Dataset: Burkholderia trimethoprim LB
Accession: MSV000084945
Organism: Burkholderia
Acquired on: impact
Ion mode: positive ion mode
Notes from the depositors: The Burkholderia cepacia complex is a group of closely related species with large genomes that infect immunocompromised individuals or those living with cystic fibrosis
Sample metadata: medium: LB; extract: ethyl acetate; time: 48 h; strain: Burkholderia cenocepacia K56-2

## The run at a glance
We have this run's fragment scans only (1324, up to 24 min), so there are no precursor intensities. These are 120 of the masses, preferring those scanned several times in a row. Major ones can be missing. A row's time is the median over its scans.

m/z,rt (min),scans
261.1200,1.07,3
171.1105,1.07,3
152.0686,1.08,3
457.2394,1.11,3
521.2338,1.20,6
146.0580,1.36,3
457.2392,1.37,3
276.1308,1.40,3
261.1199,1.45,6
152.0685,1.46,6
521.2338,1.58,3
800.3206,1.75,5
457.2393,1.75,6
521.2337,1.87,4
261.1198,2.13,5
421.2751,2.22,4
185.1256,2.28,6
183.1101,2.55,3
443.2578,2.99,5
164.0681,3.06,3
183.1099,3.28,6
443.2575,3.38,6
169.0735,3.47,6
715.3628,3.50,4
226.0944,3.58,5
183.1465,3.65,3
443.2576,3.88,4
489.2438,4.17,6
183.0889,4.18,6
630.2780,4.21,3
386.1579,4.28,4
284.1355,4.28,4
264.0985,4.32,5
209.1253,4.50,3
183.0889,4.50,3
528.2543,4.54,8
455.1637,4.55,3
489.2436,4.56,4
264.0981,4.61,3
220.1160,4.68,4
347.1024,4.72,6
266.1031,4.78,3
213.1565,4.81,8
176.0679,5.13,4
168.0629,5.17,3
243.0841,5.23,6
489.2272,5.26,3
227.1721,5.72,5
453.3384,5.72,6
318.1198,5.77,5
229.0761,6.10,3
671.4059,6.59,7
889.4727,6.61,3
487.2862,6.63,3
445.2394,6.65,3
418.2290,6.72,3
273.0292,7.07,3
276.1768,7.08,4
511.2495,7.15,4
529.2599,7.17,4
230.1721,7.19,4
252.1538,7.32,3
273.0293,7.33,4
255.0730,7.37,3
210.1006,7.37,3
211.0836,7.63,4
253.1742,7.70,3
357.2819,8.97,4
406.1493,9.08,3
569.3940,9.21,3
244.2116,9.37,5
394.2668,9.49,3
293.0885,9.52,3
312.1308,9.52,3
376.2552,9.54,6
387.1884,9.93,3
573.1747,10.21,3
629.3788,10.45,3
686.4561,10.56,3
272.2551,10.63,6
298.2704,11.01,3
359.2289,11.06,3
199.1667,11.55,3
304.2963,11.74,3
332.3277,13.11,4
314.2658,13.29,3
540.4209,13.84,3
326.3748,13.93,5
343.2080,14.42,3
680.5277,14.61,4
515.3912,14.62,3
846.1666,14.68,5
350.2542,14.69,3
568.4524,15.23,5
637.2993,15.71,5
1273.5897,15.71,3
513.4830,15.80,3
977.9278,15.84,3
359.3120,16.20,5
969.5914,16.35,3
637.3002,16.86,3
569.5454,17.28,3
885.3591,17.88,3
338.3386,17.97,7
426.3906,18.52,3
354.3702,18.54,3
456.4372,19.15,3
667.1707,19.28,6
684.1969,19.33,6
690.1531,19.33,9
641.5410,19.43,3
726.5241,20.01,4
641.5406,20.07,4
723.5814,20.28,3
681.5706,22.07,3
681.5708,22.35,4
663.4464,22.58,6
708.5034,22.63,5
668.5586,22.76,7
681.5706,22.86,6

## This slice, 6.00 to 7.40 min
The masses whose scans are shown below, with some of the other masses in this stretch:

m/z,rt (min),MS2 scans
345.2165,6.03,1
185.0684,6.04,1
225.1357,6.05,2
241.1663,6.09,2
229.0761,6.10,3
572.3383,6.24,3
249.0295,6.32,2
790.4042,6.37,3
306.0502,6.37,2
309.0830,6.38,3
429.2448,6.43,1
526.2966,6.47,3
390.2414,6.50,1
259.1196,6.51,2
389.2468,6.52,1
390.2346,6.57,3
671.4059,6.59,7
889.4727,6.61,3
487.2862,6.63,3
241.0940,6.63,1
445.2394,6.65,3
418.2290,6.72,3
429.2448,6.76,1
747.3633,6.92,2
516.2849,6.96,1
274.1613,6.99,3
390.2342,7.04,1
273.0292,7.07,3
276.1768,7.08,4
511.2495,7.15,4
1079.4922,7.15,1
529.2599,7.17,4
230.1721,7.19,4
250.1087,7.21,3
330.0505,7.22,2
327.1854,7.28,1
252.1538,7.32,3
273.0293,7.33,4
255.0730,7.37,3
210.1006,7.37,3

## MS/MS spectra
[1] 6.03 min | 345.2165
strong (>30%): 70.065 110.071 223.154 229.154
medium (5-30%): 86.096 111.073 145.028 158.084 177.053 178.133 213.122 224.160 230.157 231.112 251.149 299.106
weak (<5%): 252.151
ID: Low-mass fragments fit 86.096 C5H12N+, 70.065 C4H8N+.

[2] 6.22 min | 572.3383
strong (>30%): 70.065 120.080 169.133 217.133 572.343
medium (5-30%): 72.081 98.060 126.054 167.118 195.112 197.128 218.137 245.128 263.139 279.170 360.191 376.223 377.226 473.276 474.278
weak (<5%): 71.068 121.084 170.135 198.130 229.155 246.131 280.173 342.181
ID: Tentatively CC(C)CC(NC(=O)C(Cc1ccccc1)NC(=O)C1CCCN1C(=O)C1CCCN1C(=O)C(N)C(C)C)C(=O)O or a related isomer (C30H45N5O6, [M+H]+). Likely class: Polypeptides.
Peak formulas, by exact mass:
m/z 572.343 C30H46N5O6+ precursor
m/z 473.276 C25H37N4O5+ loss of C5H9NO
m/z 376.223 C20H30N3O4+
m/z 360.191 C19H26N3O4+
m/z 342.181 C19H24N3O3+
m/z 279.170 C15H23N2O3+
m/z 263.139 C14H19N2O3+
m/z 245.128 C14H17N2O2+
m/z 217.133 C13H17N2O+
m/z 197.128 C10H17N2O2+
m/z 195.112 C10H15N2O2+
m/z 169.133 C9H17N2O+
m/z 167.118 C9H15N2O+
m/z 126.054 C6H8NO2+
m/z 120.080 C8H10N+
m/z 98.060 C5H8NO+
m/z 72.081 C4H10N+
m/z 70.065 C4H8N+

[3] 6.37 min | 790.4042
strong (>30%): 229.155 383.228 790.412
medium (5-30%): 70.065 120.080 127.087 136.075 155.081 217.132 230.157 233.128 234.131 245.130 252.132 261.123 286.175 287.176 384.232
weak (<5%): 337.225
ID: Likely CCC(C)C(NC(=O)C1CCCN1C(=O)CNC(=O)C1CCCN1C(=O)C(Cc1ccccc1)NC(=O)C1CCCN1C(=O)C(N)Cc1ccc(O)cc1)C(=O)O or a close isomer (C41H55N7O9, [M+H]+).
Peak formulas, by exact mass:
m/z 790.412 C41H56N7O9+ precursor
m/z 261.123 C14H17N2O3+
m/z 245.130 C14H17N2O2+
m/z 233.128 C13H17N2O2+
m/z 229.155 C11H21N2O3+
m/z 217.132 C13H17N2O+
m/z 155.081 C7H11N2O2+
m/z 136.075 C8H10NO+
m/z 127.087 C6H11N2O+
m/z 120.080 C8H10N+
m/z 70.065 C4H8N+

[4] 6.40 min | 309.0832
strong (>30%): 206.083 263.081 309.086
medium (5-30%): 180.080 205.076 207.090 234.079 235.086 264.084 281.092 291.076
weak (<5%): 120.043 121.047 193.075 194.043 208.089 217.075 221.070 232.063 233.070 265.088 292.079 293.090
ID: [M+H]+ of C17H12N2O4, probably Flazin, O=C(O)c1cc2c([nH]c3ccccc32)c(-c2ccc(CO)o2)n1. Likely class: Harmala alkaloids.
Candidates for C17H12N2O4 [M+H]+, with the chance of each:
Flazin, O=C(O)c1cc2c([nH]c3ccccc32)c(-c2ccc(CO)o2)n1 (0.81)
not listed (0.19)
Peak formulas, by exact mass:
m/z 309.086 C17H13N2O4+ precursor
m/z 291.076 C17H11N2O3+ loss of H2O
m/z 281.092 C16H13N2O3+ loss of CO
m/z 263.081 C16H11N2O2+ loss of CH2O2
m/z 235.086 C15H11N2O+ loss of C2H2O3
m/z 207.090 C14H11N2+
m/z 205.076 C14H9N2+
m/z 180.080 C13H10N+

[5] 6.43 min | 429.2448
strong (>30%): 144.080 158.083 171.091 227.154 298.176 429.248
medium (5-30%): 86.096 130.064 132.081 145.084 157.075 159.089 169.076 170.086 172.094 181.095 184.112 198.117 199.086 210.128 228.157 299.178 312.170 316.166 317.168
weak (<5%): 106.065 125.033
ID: Likely formula C23H32N4O4 ([M+H]+, ion C23H33N4O4+).
Peak formulas, by exact mass:
m/z 429.248 C23H33N4O4+ precursor
m/z 316.166 C17H22N3O3+
m/z 312.170 C18H22N3O2+
m/z 298.176 C14H24N3O4+
m/z 227.154 C15H19N2+
m/z 210.128 C15H16N+
m/z 199.086 C12H11N2O+
m/z 184.112 C13H14N+
m/z 181.095 C4H13N4O4+
m/z 171.091 C11H11N2+
m/z 169.076 C11H9N2+
m/z 157.075 C10H9N2+
m/z 144.080 C10H10N+
m/z 132.081 C9H10N+
m/z 130.064 C9H8N+
m/z 125.033 C5H5N2O2+
m/z 106.065 C7H8N+
m/z 86.096 C5H12N+

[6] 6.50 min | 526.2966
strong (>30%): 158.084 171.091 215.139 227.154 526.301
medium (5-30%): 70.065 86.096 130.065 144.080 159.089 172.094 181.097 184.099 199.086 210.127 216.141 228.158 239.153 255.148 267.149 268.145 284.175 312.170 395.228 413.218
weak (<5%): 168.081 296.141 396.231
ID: Ion formula probably C28H40N5O5+.
Candidates for C28H39N5O5 [M+H]+, with the chance of each:
CC(C)CC1NC(C(=O)NCC(=O)N2CCCC2C(=O)NC(C(=O)O)C(C)C)Cc2c[nH]c3cccc1c23 (in silico) (0.11)
not listed (0.89)
Peak formulas, by exact mass:
m/z 526.301 C28H40N5O5+ precursor
m/z 395.228 C19H31N4O5+
m/z 312.170 C18H22N3O2+
m/z 296.141 C17H18N3O2+
m/z 284.175 C17H22N3O+
m/z 268.145 C16H18N3O+
m/z 267.149 C17H19N2O+
m/z 255.148 C16H19N2O+
m/z 239.153 C16H19N2+
m/z 227.154 C15H19N2+
m/z 215.139 C10H19N2O3+
m/z 210.127 C15H16N+
m/z 199.086 C12H11N2O+
m/z 181.097 C9H13N2O2+
m/z 171.091 C11H11N2+
m/z 168.081 C12H10N+
m/z 144.080 C10H10N+
m/z 130.065 C9H8N+
m/z 86.096 C5H12N+
m/z 70.065 C4H8N+

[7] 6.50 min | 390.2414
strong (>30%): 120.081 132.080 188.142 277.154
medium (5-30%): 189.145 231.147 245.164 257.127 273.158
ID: Ion formula probably C21H32N3O4+.
Peak formulas, by exact mass:
m/z 277.154 C15H21N2O3+
m/z 273.158 C16H21N2O2+
m/z 257.127 C15H17N2O2+
m/z 245.164 C15H21N2O+
m/z 231.147 C14H19N2O+
m/z 188.142 C13H18N+
m/z 132.080 C9H10N+
m/z 120.081 C8H10N+

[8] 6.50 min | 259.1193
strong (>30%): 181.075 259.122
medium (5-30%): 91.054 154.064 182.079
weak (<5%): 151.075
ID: Candidate ion formulas, none certain: C13H15N4O2+ 0.78. Top candidate: [M+H]+ of C13H14N4O2. Under C13H15N4O2+: assigned product ions: 181.075 C12H9N2+, 154.064 C11H8N+, 151.075 C9H11O2+, 91.054 C7H7+.

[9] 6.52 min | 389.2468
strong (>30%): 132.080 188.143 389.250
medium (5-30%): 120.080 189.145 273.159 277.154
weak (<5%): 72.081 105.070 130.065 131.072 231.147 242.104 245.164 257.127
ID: Low-mass fragments fit 130.065 C9H8N+, 105.070 C8H9+, 72.081 C4H10N+.

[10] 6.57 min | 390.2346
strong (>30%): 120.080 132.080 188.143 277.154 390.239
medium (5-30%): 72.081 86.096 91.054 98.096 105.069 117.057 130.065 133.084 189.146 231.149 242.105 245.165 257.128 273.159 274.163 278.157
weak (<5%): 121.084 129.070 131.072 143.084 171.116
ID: Ion formula probably C21H32N3O4+.
Peak formulas, by exact mass:
m/z 390.239 C21H32N3O4+ precursor
m/z 277.154 C15H21N2O3+
m/z 273.159 C16H21N2O2+
m/z 257.128 C15H17N2O2+
m/z 245.165 C15H21N2O+
m/z 231.149 C14H19N2O+
m/z 188.143 C13H18N+
m/z 143.084 C11H11+
m/z 132.080 C9H10N+
m/z 130.065 C9H8N+
m/z 120.080 C8H10N+
m/z 105.069 C8H9+
m/z 98.096 C6H12N+
m/z 91.054 C7H7+
m/z 86.096 C5H12N+
m/z 72.081 C4H10N+

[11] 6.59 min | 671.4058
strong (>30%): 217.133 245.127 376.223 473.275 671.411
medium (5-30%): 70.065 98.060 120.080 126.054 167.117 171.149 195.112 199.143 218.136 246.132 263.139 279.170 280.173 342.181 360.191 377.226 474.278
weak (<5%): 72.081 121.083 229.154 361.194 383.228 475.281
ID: Tentatively CC(C)CC(NC(=O)C(Cc1ccccc1)NC(=O)C1CCCN1C(=O)C1CCCN1C(=O)C(NC(=O)C(N)C(C)C)C(C)C)C(=O)O or a related isomer (C35H54N6O7, [M+H]+). Likely class: Polypeptides.
Peak formulas, by exact mass:
m/z 671.411 C35H55N6O7+ precursor
m/z 376.223 C20H30N3O4+
m/z 360.191 C19H26N3O4+
m/z 342.181 C19H24N3O3+
m/z 279.170 C15H23N2O3+
m/z 263.139 C14H19N2O3+
m/z 245.127 C14H17N2O2+
m/z 217.133 C13H17N2O+
m/z 199.143 C10H19N2O2+
m/z 195.112 C10H15N2O2+
m/z 171.149 C9H19N2O+
m/z 167.117 C9H15N2O+
m/z 126.054 C6H8NO2+
m/z 120.080 C8H10N+
m/z 98.060 C5H8NO+
m/z 72.081 C4H10N+
m/z 70.065 C4H8N+

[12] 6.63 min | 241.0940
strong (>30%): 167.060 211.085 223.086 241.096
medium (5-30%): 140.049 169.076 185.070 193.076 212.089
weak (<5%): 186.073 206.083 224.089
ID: Likely formula C14H12N2O2 ([M+H]+, ion C14H13N2O2+).
Candidates for C14H12N2O2 [M+H]+, with the chance of each:
CCOC(=O)c1cc2c(cn1)[nH]c1ccccc12 (0.22)
CCOC(=O)c1cc2c3ccccc3nc-2c[nH]1 (0.14)
not listed (0.64)
Peak formulas, by exact mass:
m/z 241.096 C14H13N2O2+ precursor
m/z 223.086 C14H11N2O+ loss of H2O
m/z 211.085 C13H11N2O+ loss of CH2O
m/z 193.076 C13H9N2+ loss of CH4O2
m/z 185.070 C11H9N2O+ loss of C3H4O
m/z 169.076 C11H9N2+ loss of C3H4O2
m/z 167.060 C11H7N2+ loss of C3H6O2
m/z 140.049 C10H6N+

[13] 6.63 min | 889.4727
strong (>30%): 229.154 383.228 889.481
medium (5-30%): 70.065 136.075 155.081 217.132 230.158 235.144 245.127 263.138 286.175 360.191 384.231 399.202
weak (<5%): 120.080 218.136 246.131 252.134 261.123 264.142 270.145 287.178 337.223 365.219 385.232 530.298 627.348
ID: Tentatively CCC(C)C(NC(=O)C1CCCN1C(=O)CNC(=O)C1CCCN1C(=O)C(Cc1ccccc1)NC(=O)C1CCCN1C(=O)C(Cc1ccc(O)cc1)NC(=O)C(N)C(C)C)C(=O)O or a related isomer (C46H64N8O10, [M+H]+). Likely class: Carboxylic acids and derivatives.
Candidates for C46H64N8O10 [M+H]+, with the chance of each:
CCC(C)C(NC(=O)C1CCCN1C(=O)CNC(=O)C1CCCN1C(=O)C(Cc1ccccc1)NC(=O)C1CCCN1C(=O)C(Cc1ccc(O)cc1)NC(=O)C(N)C(C)C)C(=O)O (0.38)
not listed (0.62)
Peak formulas, by exact mass:
m/z 889.481 C46H65N8O10+ precursor
m/z 235.144 C13H19N2O2+
m/z 229.154 C11H21N2O3+
m/z 217.132 C13H17N2O+
m/z 155.081 C7H11N2O2+
m/z 136.075 C8H10NO+
m/z 70.065 C4H8N+

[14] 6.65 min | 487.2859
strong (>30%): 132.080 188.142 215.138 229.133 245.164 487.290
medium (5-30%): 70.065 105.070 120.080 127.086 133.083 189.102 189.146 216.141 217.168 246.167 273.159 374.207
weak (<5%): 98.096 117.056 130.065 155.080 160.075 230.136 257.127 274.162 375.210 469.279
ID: Likely formula C26H38N4O5 ([M+H]+, ion C26H39N4O5+).
Peak formulas, by exact mass:
m/z 487.290 C26H39N4O5+ precursor
m/z 374.207 C20H28N3O4+
m/z 273.159 C16H21N2O2+
m/z 257.127 C15H17N2O2+
m/z 245.164 C15H21N2O+
m/z 229.133 C14H17N2O+
m/z 217.168 C14H21N2+
m/z 215.138 C10H19N2O3+
m/z 189.102 C11H13N2O+
m/z 188.142 C13H18N+
m/z 155.080 C7H11N2O2+
m/z 132.080 C9H10N+
m/z 127.086 C6H11N2O+
m/z 120.080 C8H10N+
m/z 105.070 C8H9+
m/z 98.096 C6H12N+
m/z 70.065 C4H8N+

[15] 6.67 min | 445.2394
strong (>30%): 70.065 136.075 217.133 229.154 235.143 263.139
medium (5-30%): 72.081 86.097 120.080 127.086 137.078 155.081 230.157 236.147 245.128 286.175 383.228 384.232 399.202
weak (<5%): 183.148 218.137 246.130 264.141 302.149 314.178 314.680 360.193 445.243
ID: Low-mass fragments fit 86.097 C5H12N+, 72.081 C4H10N+, 70.065 C4H8N+.

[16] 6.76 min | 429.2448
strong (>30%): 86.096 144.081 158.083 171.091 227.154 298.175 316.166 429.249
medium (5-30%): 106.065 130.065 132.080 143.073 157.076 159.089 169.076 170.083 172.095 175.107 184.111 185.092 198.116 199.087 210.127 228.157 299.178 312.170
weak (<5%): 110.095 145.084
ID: Likely formula C23H32N4O4 ([M+H]+, ion C23H33N4O4+).
Peak formulas, by exact mass:
m/z 429.249 C23H33N4O4+ precursor
m/z 316.166 C17H22N3O3+
m/z 312.170 C18H22N3O2+
m/z 298.175 C14H24N3O4+
m/z 227.154 C15H19N2+
m/z 210.127 C15H16N+
m/z 199.087 C12H11N2O+
m/z 185.092 C8H13N2O3+
m/z 184.111 C13H14N+
m/z 175.107 C7H15N2O3+
m/z 171.091 C11H11N2+
m/z 169.076 C11H9N2+
m/z 157.076 C10H9N2+
m/z 144.081 C10H10N+
m/z 132.080 C9H10N+
m/z 130.065 C9H8N+
m/z 110.095 C7H12N+
m/z 106.065 C7H8N+
m/z 86.096 C5H12N+

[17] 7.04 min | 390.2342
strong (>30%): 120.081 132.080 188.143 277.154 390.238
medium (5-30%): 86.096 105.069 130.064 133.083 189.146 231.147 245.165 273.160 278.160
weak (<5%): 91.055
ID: Ion formula probably C21H32N3O4+.
Peak formulas, by exact mass:
m/z 390.238 C21H32N3O4+ precursor
m/z 277.154 C15H21N2O3+
m/z 273.160 C16H21N2O2+
m/z 245.165 C15H21N2O+
m/z 231.147 C14H19N2O+
m/z 188.143 C13H18N+
m/z 132.080 C9H10N+
m/z 130.064 C9H8N+
m/z 120.081 C8H10N+
m/z 105.069 C8H9+
m/z 91.055 C7H7+
m/z 86.096 C5H12N+

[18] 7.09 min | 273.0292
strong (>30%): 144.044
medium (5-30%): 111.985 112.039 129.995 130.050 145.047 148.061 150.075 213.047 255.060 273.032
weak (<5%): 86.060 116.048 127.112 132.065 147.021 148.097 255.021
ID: Likely formula C13H8N2O3S ([M+H]+, ion C13H9N2O3S+).
Candidates for C13H8N2O3S [M+H]+, with the chance of each:
Indolokine A5, O=C(O)c1csc(C(=O)c2c[nH]c3ccccc23)n1 (0.18)
1H-indole-3-carbonyl 1,3-thiazole-4-carboxylate, O=C(OC(=O)c1c[nH]c2ccccc12)c1cscn1 (0.09)
not listed (0.73)
Peak formulas, by exact mass:
m/z 273.032 C13H9N2O3S+ precursor
m/z 144.044 C9H6NO+
m/z 129.995 C4H4NO2S+
m/z 111.985 C4H2NOS+

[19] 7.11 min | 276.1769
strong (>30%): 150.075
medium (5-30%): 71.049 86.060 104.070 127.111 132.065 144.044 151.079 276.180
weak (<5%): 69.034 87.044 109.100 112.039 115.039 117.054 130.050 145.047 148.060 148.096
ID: Ion formula probably C13H26NO5+.
Peak formulas, by exact mass:
m/z 276.180 C13H26NO5+ precursor
m/z 150.075 C5H12NO4+
m/z 132.065 C5H10NO3+
m/z 130.050 C5H8NO3+
m/z 127.111 C8H15O+
m/z 117.054 C5H9O3+
m/z 104.070 C4H10NO2+
m/z 87.044 C4H7O2+
m/z 86.060 C4H8NO+
m/z 71.049 C4H7O+

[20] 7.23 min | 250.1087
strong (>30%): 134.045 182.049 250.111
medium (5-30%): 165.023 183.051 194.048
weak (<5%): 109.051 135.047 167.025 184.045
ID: Candidate ion formulas, none certain: C10H20NO4S+ 0.11.

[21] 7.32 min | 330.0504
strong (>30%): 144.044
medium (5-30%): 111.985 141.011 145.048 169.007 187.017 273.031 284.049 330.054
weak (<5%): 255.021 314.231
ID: [M+H]+ of C15H11N3O4S, probably Indolokine A3, O=C(O)CNC(=O)c1csc(C(=O)c2c[nH]c3ccccc23)n1.
Candidates for C15H11N3O4S [M+H]+, with the chance of each:
Indolokine A3, O=C(O)CNC(=O)c1csc(C(=O)c2c[nH]c3ccccc23)n1 (0.73)
not listed (0.27)
Peak formulas, by exact mass:
m/z 330.054 C15H12N3O4S+ precursor
m/z 284.049 C14H10N3O2S+ loss of CH2O2
m/z 273.031 C13H9N2O3S+ loss of C2H3NO
m/z 169.007 C6H5N2O2S+
m/z 144.044 C9H6NO+ from *C(=O)c1c[nH]c2ccccc12
m/z 141.011 C5H5N2OS+
m/z 111.985 C4H2NOS+

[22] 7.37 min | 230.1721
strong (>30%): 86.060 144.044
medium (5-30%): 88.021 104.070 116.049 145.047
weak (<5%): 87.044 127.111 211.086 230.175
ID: Likely formula C12H23NO3 ([M+H]+, ion C12H24NO3+). Some main peaks are unassigned, so the spectrum may be mixed.

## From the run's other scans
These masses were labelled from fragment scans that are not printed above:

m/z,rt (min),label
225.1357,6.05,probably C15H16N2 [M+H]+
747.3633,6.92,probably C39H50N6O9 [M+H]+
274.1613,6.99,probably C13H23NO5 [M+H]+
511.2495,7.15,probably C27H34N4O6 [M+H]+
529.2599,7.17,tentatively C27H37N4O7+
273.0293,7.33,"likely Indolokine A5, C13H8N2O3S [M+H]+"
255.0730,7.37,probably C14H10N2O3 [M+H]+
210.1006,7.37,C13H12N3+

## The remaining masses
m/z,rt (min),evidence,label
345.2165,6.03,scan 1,unlabelled
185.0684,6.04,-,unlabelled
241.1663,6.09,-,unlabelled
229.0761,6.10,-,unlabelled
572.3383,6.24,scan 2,"tentatively CC(C)CC(NC(=O)C(Cc1ccccc1)NC(=O)C1CCCN1C(=O)C1CCCN1C(=O)C(N)C(C)C)C(=O)O or an isomer, C30H45N5O6 [M+H]+"
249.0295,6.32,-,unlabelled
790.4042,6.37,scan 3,"likely CCC(C)C(NC(=O)C1CCCN1C(=O)CNC(=O)C1CCCN1C(=O)C(Cc1ccccc1)NC(=O)C1CCCN1C(=O)C(N)Cc1ccc(O)cc1)C(=O)O or an isomer, C41H55N7O9 [M+H]+"
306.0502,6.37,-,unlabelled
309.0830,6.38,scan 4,"likely Flazin, C17H12N2O4 [M+H]+"
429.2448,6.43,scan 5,probably C23H32N4O4 [M+H]+
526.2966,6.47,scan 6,tentatively C28H40N5O5+
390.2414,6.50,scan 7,tentatively C21H32N3O4+
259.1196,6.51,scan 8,unlabelled
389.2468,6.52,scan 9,unlabelled
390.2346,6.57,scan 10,tentatively C21H32N3O4+
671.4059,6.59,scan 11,"tentatively CC(C)CC(NC(=O)C(Cc1ccccc1)NC(=O)C1CCCN1C(=O)C1CCCN1C(=O)C(NC(=O)C(N)C(C)C)C(C)C)C(=O)O or an isomer, C35H54N6O7 [M+H]+"
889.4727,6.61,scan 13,"tentatively CCC(C)C(NC(=O)C1CCCN1C(=O)CNC(=O)C1CCCN1C(=O)C(Cc1ccccc1)NC(=O)C1CCCN1C(=O)C(Cc1ccc(O)cc1)NC(=O)C(N)C(C)C)C(=O)O or an isomer, C46H64N8O10 [M+H]+"
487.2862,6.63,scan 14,probably C26H38N4O5 [M+H]+
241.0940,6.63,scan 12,probably C14H12N2O2 [M+H]+
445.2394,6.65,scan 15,unlabelled
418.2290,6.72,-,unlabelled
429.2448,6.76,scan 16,probably C23H32N4O4 [M+H]+
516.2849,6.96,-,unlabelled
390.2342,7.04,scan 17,tentatively C21H32N3O4+
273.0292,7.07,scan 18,probably C13H8N2O3S [M+H]+
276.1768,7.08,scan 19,tentatively C13H26NO5+
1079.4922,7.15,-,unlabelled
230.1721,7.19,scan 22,probably C12H23NO3 [M+H]+ (the spectrum may be mixed)
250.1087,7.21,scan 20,unlabelled
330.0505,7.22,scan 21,"likely Indolokine A3, C15H11N3O4S [M+H]+"
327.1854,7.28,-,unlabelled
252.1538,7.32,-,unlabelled